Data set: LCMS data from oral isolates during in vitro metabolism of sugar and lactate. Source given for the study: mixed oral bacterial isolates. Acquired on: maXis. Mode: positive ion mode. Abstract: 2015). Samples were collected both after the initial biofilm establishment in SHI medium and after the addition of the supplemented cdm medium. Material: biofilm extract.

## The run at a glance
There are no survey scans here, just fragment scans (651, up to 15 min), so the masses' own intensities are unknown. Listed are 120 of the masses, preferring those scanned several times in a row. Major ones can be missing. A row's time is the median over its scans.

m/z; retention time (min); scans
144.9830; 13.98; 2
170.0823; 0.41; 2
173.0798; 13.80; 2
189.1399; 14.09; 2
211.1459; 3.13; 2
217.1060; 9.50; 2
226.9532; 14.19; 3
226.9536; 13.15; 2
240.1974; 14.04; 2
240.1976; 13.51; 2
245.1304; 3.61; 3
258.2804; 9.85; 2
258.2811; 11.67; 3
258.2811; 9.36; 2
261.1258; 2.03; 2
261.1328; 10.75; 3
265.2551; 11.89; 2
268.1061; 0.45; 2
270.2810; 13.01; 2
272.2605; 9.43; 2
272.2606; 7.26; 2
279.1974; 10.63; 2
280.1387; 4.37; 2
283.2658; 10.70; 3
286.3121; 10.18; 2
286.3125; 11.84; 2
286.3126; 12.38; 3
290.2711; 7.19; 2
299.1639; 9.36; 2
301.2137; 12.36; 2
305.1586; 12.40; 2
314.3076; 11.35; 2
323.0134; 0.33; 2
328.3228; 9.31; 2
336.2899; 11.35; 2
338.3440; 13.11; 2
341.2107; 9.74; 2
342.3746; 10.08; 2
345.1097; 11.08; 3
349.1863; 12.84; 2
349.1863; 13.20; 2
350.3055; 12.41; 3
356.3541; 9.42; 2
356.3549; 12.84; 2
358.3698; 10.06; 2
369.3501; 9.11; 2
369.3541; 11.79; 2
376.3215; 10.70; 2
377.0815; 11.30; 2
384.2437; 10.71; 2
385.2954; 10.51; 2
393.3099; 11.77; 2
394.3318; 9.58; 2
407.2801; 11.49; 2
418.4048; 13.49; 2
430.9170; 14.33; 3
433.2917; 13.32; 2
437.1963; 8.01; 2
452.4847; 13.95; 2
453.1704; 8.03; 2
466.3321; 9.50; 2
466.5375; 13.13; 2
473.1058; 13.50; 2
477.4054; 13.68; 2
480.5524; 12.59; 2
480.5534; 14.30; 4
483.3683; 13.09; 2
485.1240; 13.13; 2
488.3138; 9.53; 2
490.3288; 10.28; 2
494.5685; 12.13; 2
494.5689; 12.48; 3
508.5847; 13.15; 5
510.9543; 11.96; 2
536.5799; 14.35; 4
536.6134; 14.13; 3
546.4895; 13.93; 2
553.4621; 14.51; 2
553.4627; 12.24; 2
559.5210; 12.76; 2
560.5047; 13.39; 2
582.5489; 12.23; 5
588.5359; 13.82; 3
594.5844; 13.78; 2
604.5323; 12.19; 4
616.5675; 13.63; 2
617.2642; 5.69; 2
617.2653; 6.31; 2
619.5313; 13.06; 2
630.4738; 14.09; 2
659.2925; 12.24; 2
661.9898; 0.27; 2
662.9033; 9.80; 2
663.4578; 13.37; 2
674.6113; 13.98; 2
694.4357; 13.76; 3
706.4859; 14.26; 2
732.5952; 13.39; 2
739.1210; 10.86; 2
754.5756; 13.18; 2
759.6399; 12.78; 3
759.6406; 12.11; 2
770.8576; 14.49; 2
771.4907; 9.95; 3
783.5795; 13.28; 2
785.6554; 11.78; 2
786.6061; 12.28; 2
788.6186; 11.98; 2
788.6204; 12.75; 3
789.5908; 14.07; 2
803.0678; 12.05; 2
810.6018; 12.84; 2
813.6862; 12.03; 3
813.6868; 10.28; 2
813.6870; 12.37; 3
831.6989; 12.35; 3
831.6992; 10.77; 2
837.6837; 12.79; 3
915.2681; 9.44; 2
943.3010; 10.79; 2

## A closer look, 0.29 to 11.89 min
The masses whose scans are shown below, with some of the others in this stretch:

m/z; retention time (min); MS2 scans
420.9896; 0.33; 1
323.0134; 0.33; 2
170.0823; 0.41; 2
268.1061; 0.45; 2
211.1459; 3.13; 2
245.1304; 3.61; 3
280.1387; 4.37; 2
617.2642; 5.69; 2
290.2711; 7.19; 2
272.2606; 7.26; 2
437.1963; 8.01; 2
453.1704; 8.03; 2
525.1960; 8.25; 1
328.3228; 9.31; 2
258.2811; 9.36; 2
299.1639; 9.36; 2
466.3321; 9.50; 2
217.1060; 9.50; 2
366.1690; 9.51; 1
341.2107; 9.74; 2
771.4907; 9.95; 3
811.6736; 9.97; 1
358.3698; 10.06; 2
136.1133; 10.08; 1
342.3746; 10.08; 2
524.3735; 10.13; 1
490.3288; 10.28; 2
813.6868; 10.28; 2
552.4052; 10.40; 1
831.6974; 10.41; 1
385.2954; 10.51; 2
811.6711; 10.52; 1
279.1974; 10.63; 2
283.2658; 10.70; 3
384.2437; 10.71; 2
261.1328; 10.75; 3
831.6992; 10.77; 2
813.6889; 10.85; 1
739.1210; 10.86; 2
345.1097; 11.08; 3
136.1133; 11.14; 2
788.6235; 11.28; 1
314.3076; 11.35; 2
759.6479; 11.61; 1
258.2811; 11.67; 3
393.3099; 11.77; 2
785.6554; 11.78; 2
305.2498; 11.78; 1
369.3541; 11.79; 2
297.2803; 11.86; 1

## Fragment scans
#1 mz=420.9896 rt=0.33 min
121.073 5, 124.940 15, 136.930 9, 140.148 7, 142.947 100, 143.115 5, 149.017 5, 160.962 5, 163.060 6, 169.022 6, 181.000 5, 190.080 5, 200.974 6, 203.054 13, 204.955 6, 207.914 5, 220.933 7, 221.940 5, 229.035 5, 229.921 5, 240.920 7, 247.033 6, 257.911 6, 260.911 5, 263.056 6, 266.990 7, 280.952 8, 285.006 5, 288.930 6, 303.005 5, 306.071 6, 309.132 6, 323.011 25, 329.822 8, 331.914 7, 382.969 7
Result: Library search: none. No formula scored well. Precursor loses H3PO4 to 323.011. Fragments with one fitting formula: 169.022 C6H5N2O4+.

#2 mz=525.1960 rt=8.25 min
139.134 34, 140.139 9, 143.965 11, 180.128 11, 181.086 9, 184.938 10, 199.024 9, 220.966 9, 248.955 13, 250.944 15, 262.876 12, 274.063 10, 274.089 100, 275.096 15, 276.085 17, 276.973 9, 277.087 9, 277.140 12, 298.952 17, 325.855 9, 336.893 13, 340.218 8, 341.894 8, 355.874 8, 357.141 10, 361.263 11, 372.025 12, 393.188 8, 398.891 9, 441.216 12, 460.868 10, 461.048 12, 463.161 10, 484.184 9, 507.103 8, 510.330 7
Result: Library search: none. Candidate ion formulas, none certain: C25H34KN4O4S+ 0.73. The first would be C25H34N4O4S as [M+K]+. If C25H34KN4O4S+: fragment formulas: 276.085 C18H14NS+, 220.966 C8H6KO3S+.

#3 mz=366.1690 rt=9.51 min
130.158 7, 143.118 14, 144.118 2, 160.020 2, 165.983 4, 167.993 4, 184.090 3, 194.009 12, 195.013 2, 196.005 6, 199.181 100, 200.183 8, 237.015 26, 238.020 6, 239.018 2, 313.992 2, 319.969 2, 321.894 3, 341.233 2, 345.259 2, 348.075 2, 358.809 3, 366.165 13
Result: C18H28N3OS2+; most likely C18H27N3OS2 as [M+H]+. No structure assigned. Likely class: Benzothiazoles.
Fragment ions:
  130.158: C8H20N+
  143.118: C7H15N2O+
  194.009: C9H8NS2+
  199.181: C11H23N2O+
  237.015: C10H9N2OS2+
  366.165: precursor

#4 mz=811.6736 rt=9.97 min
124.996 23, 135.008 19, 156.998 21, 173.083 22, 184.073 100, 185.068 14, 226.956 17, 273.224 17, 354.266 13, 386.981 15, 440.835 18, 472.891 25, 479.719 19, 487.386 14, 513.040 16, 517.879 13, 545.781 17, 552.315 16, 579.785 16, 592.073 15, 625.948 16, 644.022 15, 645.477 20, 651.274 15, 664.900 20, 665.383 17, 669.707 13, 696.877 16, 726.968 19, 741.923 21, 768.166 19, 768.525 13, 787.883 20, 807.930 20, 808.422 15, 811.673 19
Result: sphingomyelin; SM 42:3;O2; C47H91N2O6P; [M+H]+.
Fragment ions:
  124.996: C4HN2O3+
  184.073: C5H15NO4P+
  185.068: C4H14N2O4P+
  669.707: C46H89N2+
  811.673: precursor

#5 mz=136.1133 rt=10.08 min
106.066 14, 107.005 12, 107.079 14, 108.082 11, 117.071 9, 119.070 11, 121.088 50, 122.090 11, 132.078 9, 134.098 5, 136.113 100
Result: Ion formula C9H14N+; adduct and structure open.
Fragment ions:
  106.066: C7H8N+ (loss of C2H6)
  108.082: C7H10N+ (loss of C2H4)
  136.113: precursor

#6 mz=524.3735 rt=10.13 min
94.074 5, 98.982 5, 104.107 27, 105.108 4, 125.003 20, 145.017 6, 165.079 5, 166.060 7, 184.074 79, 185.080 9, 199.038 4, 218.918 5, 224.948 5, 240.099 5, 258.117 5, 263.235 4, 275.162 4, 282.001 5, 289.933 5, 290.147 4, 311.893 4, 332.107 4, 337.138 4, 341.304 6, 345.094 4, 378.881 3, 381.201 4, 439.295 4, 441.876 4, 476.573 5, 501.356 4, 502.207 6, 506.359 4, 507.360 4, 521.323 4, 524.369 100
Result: lysophosphatidylcholine; LPC 18:0; C26H54NO7P; [M+H]+.
Fragment ions:
  104.107: C5H14NO+
  263.235: C18H31O+
  275.162: C17H23O3+
  341.304: C21H41O3+
  381.201: C17H34O7P+
  439.295: C25H44O4P+
  506.359: C26H53NO6P+ (loss of H2O)
  524.369: precursor

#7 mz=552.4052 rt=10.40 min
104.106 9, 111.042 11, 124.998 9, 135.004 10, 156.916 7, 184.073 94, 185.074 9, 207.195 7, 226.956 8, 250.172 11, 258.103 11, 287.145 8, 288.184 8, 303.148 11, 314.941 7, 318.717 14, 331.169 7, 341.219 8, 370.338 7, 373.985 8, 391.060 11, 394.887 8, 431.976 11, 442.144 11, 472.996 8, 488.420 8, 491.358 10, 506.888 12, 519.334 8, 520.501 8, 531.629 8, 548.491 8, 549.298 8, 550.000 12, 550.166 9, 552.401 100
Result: Level 3: LPC 20:0 | C28H58NO7P | [M+H]+.
Fragment ions:
  104.106: C5H14NO+
  111.042: C6H7O2+
  124.998: C2H6O4P+
  552.401: precursor

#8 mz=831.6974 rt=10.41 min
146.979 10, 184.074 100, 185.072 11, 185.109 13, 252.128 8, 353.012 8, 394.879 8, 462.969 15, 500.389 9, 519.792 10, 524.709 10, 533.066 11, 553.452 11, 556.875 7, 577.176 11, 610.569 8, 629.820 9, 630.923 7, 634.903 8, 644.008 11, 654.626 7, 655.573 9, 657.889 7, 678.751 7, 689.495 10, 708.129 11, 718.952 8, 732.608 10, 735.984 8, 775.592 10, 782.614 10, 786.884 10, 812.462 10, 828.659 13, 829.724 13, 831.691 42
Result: Tentatively the lipid SM 42:0;O4 (C47H97N2O8P, [M+H-H2O]+).

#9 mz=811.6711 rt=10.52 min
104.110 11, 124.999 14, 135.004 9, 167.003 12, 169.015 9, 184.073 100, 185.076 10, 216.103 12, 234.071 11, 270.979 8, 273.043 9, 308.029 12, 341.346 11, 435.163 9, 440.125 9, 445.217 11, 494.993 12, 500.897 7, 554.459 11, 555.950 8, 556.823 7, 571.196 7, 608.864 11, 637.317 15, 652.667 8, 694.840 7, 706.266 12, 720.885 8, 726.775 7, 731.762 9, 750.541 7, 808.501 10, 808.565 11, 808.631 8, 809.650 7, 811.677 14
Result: SM 42:3;O2, C47H91N2O6P, [M+H]+; sphingomyelin by its class-specific fragments. Sum composition; the individual chains are not resolved.
Fragment ions:
  216.103: C13H14NO2+
  554.459: C29H65NO6P+
  652.667: C46H86N+

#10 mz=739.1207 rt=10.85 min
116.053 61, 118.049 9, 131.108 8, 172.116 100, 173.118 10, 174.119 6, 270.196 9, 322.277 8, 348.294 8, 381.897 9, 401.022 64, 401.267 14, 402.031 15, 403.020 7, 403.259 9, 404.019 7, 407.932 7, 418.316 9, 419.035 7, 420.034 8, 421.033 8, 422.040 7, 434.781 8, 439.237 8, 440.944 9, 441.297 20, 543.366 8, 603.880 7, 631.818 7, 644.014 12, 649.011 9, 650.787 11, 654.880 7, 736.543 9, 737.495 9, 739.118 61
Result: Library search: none. No formula scored well. Fragments with one fitting formula: 131.108 C7H15O2+, 118.049 C4H8NO3+.

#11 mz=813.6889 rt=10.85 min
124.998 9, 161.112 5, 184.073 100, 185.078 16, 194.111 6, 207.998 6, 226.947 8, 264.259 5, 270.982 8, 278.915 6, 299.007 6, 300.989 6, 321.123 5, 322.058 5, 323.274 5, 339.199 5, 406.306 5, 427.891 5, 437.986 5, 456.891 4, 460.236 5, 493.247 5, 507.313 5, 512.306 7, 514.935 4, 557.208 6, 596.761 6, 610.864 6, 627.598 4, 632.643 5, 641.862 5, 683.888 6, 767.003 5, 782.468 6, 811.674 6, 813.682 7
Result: SM 42:2;O2, C47H93N2O6P, [M+H]+; sphingomyelin by its class-specific fragments.
Fragment ions:
  207.998: C5H7NO6P+
  813.682: precursor

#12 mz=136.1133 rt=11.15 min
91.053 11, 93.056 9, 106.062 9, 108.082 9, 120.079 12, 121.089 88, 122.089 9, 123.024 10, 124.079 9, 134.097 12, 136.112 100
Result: Ion formula C9H14N+; adduct and structure open. Likely class: Pyridines and derivatives.
Fragment ions:
  91.053: C7H7+ (loss of C2H7N)
  108.082: C7H10N+ (loss of C2H4)
  120.079: C8H10N+ (loss of CH4)
  136.112: precursor

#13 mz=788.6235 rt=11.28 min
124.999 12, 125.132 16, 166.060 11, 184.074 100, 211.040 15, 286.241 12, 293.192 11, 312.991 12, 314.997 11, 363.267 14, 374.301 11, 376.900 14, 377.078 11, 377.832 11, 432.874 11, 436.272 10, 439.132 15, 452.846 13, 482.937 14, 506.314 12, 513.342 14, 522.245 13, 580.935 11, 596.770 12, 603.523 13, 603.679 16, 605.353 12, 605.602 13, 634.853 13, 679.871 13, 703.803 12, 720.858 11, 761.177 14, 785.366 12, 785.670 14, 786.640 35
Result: Lipid: PC 36:1 (C44H86NO8P, [M+H]+).
Fragment ions:
  124.999: C2H6O4P+
  125.132: C9H17+
  211.040: C13H7O3+
  603.679: C43H87+

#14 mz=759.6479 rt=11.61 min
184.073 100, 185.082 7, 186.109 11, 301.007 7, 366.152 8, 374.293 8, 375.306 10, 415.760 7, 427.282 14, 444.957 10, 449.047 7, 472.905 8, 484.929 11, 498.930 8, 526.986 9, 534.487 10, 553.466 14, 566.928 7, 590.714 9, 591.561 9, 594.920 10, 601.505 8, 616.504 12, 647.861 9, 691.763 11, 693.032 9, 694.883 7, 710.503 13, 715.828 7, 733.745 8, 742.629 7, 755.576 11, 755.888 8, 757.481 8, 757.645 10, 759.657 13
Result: Tentatively the lipid SM 38:1;O2 (C43H87N2O6P, [M+H]+). This scan alone may not settle the call.
Fragment ions:
  534.487: C34H64NO3+
  553.466: C29H66N2O5P+
  601.505: C34H70N2O4P+
  616.504: C35H71NO5P+

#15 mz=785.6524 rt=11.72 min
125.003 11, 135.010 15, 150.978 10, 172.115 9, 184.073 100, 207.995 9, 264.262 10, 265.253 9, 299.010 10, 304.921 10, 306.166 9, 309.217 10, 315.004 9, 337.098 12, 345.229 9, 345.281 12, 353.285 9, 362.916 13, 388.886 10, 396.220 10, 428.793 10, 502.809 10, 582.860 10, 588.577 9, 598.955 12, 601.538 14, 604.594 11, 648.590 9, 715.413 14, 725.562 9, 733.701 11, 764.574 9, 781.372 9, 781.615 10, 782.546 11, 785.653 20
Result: Fragments are those of a sphingomyelin. Mass fits SM 40:2;O2, C45H89N2O6P, as [M+H]+.
Fragment ions:
  150.978: C3H4O5P+
  265.253: C18H33O+
  345.281: C23H37O2+
  785.653: precursor

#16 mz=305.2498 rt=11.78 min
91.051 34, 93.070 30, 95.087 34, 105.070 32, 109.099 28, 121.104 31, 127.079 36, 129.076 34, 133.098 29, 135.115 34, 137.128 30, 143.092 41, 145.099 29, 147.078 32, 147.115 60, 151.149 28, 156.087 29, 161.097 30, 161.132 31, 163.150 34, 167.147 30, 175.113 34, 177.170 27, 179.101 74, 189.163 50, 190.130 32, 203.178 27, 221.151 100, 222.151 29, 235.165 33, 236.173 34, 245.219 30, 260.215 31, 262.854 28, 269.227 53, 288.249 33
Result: Ion formula C20H33O2+; adduct and structure open.
Fragment ions:
  93.070: C7H9+
  95.087: C7H11+
  105.070: C8H9+
  109.099: C8H13+
  135.115: C10H15+
  147.078: C10H11O+
  147.115: C11H15+
  151.149: C11H19+
  161.097: C11H13O+
  161.132: C12H17+
  163.150: C12H19+
  175.113: C12H15O+
  189.163: C14H21+
  203.178: C15H23+
  221.151: C14H21O2+ (loss of C6H12)
  269.227: C20H29+ (loss of 2 H2O)

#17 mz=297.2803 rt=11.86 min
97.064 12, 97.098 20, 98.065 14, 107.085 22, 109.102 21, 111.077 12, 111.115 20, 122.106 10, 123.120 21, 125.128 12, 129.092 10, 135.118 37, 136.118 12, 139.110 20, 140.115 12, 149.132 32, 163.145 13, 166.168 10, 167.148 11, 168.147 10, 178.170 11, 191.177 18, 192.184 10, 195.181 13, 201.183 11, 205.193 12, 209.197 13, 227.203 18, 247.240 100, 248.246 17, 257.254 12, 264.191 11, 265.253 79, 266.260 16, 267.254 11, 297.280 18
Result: Ion formula C19H37O2+; adduct and structure open. Likely class: Fatty Acyls.
Fragment ions:
  97.064: C6H9O+
  107.085: C8H11+
  109.102: C8H13+
  111.115: C8H15+
  129.092: C7H13O2+
  135.118: C10H15+
  139.110: C9H15O+
  149.132: C11H17+
  201.183: C12H25O2+ (loss of C7H12)
  227.203: C14H27O2+ (loss of C5H10)
  247.240: C18H31+
  265.253: C18H33O+ (loss of CH4O)
  297.280: precursor

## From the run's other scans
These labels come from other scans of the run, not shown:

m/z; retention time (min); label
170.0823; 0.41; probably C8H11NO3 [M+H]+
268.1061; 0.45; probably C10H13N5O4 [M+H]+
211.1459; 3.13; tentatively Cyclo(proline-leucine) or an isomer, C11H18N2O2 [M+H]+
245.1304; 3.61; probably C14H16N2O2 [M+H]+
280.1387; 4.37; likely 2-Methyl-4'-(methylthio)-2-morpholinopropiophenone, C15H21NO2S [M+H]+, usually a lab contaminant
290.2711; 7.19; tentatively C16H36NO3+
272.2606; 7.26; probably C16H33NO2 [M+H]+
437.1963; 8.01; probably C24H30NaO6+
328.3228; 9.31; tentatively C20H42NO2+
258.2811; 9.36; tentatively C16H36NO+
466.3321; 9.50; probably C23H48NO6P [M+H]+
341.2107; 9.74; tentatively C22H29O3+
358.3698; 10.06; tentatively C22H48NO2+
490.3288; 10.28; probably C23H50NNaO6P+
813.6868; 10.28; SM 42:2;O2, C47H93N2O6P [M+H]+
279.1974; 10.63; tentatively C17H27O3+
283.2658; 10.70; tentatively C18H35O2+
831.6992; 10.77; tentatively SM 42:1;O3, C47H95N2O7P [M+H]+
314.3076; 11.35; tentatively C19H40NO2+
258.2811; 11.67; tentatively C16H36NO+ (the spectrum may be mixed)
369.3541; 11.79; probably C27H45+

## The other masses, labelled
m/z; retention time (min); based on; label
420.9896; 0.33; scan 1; unknown
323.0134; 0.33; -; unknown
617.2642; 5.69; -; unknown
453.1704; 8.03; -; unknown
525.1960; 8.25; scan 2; unknown
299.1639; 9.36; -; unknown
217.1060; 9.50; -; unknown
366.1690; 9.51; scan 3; probably C18H27N3OS2 [M+H]+
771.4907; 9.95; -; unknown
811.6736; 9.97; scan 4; SM 42:3;O2, C47H91N2O6P [M+H]+
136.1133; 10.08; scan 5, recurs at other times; C9H14N+ (perhaps background, or a peak's tail)
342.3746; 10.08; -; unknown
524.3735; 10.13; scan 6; LPC 18:0, C26H54NO7P [M+H]+
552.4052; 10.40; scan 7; LPC 20:0, C28H58NO7P [M+H]+
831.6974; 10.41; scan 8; tentatively SM 42:0;O4, C47H97N2O8P [M+H-H2O]+
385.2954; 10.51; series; likely a PEG-type polymer or detergent, in a series 44.026 Da apart in neutral mass
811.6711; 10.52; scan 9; SM 42:3;O2, C47H91N2O6P [M+H]+
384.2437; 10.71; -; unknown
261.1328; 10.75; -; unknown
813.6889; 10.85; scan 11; SM 42:2;O2, C47H93N2O6P [M+H]+
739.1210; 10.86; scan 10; unknown
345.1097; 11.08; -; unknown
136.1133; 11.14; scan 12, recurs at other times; C9H14N+ (perhaps background, or a peak's tail)
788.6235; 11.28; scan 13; PC 36:1, C44H86NO8P [M+H]+
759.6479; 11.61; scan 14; tentatively SM 38:1;O2, C43H87N2O6P [M+H]+
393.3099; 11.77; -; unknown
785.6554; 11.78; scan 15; SM 40:2;O2, C45H89N2O6P [M+H]+
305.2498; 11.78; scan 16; C20H33O2+
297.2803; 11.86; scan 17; C19H37O2+